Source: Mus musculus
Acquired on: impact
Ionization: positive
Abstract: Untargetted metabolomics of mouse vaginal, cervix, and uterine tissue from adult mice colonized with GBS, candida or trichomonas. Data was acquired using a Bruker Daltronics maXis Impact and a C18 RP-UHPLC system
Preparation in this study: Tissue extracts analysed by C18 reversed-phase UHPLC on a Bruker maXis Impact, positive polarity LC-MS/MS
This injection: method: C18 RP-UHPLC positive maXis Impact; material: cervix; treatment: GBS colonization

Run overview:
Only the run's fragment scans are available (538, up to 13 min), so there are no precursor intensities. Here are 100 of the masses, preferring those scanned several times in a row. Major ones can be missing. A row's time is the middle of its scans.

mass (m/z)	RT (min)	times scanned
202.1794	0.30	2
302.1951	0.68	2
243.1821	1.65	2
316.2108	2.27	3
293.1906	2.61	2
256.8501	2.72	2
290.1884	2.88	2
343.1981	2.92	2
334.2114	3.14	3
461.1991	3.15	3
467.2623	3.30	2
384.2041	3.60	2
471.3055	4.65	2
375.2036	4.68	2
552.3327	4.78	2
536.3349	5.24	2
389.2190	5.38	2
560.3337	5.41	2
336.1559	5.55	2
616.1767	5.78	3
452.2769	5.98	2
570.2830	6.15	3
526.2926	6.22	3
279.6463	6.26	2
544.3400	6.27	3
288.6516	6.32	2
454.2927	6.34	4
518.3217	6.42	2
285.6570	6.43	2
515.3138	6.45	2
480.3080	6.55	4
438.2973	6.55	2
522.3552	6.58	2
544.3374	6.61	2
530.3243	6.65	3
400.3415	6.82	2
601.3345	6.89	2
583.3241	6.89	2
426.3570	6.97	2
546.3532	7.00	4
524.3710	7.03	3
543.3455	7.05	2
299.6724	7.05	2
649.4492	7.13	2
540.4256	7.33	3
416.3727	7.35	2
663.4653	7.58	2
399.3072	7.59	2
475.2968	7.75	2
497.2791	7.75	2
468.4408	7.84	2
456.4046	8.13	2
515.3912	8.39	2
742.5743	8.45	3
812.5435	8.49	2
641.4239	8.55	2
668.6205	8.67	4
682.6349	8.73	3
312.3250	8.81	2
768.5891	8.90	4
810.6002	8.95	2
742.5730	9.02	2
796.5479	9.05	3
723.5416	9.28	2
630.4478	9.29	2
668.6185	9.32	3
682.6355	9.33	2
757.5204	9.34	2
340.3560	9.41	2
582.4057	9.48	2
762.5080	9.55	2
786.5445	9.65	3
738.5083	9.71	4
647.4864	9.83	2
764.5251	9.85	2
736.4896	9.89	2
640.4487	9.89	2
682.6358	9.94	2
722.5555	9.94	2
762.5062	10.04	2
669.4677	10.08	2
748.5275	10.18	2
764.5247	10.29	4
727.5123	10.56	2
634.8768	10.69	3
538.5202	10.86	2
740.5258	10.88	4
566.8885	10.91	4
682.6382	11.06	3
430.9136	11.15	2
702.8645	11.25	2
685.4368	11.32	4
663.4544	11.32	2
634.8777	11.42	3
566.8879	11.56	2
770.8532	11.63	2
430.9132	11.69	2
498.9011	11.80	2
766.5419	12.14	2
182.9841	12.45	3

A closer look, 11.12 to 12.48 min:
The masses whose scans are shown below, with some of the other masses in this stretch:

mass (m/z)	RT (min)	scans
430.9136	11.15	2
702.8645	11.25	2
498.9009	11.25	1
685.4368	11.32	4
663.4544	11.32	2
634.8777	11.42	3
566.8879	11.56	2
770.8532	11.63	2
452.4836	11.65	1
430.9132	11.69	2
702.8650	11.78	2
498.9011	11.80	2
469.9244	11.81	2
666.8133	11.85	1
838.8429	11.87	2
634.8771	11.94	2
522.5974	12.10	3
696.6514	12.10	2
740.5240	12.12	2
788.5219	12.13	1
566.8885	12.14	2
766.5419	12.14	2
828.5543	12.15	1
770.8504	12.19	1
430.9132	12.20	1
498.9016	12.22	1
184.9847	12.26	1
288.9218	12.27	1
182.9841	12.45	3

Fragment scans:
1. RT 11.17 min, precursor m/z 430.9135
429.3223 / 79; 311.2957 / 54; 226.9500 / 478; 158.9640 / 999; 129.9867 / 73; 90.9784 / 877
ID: Reads as salt cluster ion. Estimated probability 0.84.

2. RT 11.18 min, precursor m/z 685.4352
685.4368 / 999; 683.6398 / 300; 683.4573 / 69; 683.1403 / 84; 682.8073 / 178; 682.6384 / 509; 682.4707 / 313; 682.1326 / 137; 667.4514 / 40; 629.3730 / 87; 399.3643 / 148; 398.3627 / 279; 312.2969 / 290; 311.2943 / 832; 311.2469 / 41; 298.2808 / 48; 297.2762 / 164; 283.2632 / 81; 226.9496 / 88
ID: Composition C42H63NaO4P+; not identified further. This ion alone may not settle the call.

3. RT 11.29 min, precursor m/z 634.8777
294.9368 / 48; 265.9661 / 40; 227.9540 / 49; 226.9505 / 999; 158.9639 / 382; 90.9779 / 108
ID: Reads as salt cluster ion. Estimated probability 0.80.

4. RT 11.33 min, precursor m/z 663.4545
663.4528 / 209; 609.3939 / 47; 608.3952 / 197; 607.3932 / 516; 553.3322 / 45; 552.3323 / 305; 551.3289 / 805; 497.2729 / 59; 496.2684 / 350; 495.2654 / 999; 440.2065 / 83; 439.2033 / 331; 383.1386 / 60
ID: [M+H]+, C42H63O4P, CC(C)(C)c1ccc(OP(=O)(Oc2ccc(C(C)(C)C)cc2C(C)(C)C)Oc2ccc(C(C)(C)C)cc2C(C)(C)C)c(C(C)(C)C)c1, Tris(2,4-di-tert-butylphenyl)phosphate [level 2].
Assigned peaks:
439.2033 C26H32O4P+
495.2654 C30H40O4P+
551.3289 C34H48O4P+
607.3932 C38H56O4P+
663.4528 C42H64O4P+ (precursor)

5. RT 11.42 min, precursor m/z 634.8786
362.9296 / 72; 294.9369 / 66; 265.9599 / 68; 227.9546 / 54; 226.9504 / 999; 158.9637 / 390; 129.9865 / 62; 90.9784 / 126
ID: Reads as salt cluster ion. Estimated probability 0.80.

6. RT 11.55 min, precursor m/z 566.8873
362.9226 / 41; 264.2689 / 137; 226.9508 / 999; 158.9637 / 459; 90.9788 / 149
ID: Reads as salt cluster ion. Estimated probability 0.80.

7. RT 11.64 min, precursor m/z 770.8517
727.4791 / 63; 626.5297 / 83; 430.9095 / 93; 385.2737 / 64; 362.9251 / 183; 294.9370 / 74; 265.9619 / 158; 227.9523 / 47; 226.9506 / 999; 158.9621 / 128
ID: Reads as salt cluster ion. This scan alone may not settle the call. Estimated probability 0.88.

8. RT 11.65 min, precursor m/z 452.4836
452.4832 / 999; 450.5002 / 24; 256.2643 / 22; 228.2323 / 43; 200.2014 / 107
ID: Tentative composition C30H62NO+. Estimated probability 0.90.
Assigned peaks:
200.2014 C12H26NO+
228.2323 C14H30NO+
256.2643 C16H34NO+
452.4832 C30H62NO+ (precursor)
Chance of each structure for C30H61NO [M+H]+:
N-octadecyldodecanamide, CCCCCCCCCCCCCCCCCCNC(=O)CCCCCCCCCCC: 0.36
2-decyl-3-methylnonadecanamide, CCCCCCCCCCCCCCCCC(C)C(CCCCCCCCCC)C(N)=O: 0.09
N-hexadecyltetradecanamide, CCCCCCCCCCCCCCCCNC(=O)CCCCCCCCCCCCC: 0.08
something else: 0.47

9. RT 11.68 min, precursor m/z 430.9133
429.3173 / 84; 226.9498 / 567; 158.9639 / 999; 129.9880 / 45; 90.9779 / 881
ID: Reads as salt cluster ion. Estimated probability 0.84.

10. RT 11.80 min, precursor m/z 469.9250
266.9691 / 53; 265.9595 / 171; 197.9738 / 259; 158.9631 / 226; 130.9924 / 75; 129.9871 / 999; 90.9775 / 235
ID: Reads as inorganic or metal-containing ion. Estimated probability 0.80.

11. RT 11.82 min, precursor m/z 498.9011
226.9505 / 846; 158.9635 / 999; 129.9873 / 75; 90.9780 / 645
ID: Reads as salt cluster ion. Estimated probability 0.96.

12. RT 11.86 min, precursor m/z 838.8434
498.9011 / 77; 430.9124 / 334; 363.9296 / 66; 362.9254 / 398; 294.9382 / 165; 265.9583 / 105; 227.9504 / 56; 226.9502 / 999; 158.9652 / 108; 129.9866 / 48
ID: Reads as salt cluster ion. Estimated probability 0.89.

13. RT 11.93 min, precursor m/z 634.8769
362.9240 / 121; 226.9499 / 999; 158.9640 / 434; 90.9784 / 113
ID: Reads as salt cluster ion. Estimated probability 0.80.

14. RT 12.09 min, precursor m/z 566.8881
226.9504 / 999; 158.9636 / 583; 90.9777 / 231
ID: Reads as salt cluster ion. Estimated probability 0.80.

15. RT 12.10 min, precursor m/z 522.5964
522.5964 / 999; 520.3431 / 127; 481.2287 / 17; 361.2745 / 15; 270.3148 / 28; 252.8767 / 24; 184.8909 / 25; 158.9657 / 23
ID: Tentative composition C36H76N+. This scan alone may not settle the call.

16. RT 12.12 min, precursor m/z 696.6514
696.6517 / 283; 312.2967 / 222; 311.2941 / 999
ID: Tentative composition C43H86NO5+. Estimated probability 0.61.
Assigned peaks:
311.2941 C20H39O2+
696.6517 C43H86NO5+ (precursor)
Chance of each structure for C43H86NO5 [M]+:
2-hydroxyethyl-methyl-bis(2-octadecanoyloxyethyl)azanium, CCCCCCCCCCCCCCCCCC(=O)OCC[N+](C)(CCO)CCOC(=O)CCCCCCCCCCCCCCCCC: 0.48
something else: 0.52

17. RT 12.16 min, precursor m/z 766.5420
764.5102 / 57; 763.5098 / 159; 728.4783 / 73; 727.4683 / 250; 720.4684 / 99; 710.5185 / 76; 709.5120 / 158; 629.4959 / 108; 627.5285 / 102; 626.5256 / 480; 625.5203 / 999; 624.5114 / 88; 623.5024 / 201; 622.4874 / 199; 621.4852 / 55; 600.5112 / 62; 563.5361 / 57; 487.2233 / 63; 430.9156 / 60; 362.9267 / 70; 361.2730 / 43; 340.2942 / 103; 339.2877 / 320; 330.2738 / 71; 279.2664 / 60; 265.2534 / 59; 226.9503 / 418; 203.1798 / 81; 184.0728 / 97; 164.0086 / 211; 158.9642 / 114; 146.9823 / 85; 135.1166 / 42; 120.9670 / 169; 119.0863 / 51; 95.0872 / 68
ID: Composition C43H77NO8P+; not identified further.

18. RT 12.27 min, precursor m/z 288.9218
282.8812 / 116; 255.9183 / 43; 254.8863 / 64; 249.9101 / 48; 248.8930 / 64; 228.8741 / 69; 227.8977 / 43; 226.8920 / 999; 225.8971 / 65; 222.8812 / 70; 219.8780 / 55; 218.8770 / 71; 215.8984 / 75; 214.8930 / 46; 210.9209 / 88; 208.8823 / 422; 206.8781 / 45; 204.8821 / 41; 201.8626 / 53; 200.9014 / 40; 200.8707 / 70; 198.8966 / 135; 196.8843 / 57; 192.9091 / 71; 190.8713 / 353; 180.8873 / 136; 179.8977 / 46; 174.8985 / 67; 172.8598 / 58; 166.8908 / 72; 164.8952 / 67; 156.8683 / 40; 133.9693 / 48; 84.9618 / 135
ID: Reads as inorganic or metal-containing ion. Estimated probability 0.80.

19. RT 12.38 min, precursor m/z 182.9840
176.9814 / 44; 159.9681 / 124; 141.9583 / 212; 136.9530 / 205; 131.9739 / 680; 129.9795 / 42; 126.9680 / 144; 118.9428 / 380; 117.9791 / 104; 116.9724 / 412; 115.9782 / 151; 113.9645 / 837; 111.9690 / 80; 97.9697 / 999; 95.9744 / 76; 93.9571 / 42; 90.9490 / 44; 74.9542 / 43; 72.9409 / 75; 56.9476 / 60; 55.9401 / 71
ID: Reads as inorganic or metal-containing ion. Estimated probability 0.80.

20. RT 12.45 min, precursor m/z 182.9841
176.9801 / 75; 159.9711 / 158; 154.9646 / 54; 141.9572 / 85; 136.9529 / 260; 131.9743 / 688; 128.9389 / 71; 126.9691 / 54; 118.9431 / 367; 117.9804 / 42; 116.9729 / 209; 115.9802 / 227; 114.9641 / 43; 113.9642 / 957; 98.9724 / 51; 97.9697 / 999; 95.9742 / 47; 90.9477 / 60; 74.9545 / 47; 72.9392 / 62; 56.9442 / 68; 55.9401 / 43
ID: Reads as inorganic or metal-containing ion. Estimated probability 0.80.

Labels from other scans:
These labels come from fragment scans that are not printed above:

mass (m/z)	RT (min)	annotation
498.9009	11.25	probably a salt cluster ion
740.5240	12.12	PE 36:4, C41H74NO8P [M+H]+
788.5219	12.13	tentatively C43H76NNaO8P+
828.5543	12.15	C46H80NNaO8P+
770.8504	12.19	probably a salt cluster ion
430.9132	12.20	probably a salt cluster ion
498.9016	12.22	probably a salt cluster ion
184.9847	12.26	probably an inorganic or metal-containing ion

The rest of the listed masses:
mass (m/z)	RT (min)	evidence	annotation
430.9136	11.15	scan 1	probably a salt cluster ion
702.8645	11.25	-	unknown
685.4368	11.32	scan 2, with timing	probably [M+Na]+ of the molecule that gives 663.4544 (putatively Tris(2,4-di-tert-butylphenyl)phosphate), usually a lab contaminant
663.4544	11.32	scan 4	putatively Tris(2,4-di-tert-butylphenyl)phosphate, C42H63O4P [M+H]+, usually a lab contaminant
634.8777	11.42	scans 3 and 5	probably a salt cluster ion
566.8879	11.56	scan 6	probably a salt cluster ion
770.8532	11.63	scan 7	probably a salt cluster ion
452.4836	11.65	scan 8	tentatively C30H62NO+
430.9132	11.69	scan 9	probably a salt cluster ion
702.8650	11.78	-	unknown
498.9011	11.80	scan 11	probably a salt cluster ion
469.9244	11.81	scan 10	probably an inorganic or metal-containing ion
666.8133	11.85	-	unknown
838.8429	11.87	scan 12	probably a salt cluster ion
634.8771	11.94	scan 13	probably a salt cluster ion
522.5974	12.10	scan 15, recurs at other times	tentatively C36H76N+ (perhaps background, or a peak's tail)
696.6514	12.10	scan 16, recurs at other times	tentatively C43H86NO5+ (perhaps background, or a peak's tail)
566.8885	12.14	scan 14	probably a salt cluster ion
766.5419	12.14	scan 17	probably C43H77NO8P+
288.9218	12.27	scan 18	probably an inorganic or metal-containing ion
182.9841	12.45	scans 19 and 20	probably an inorganic or metal-containing ion

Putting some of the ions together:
- At 11.32 min, 2 masses probably come from one molecule, putatively Tris(2,4-di-tert-butylphenyl)phosphate (C42H63O4P), usually a lab contaminant: 663.4544 [M+H]+ and 685.4368 [M+Na]+.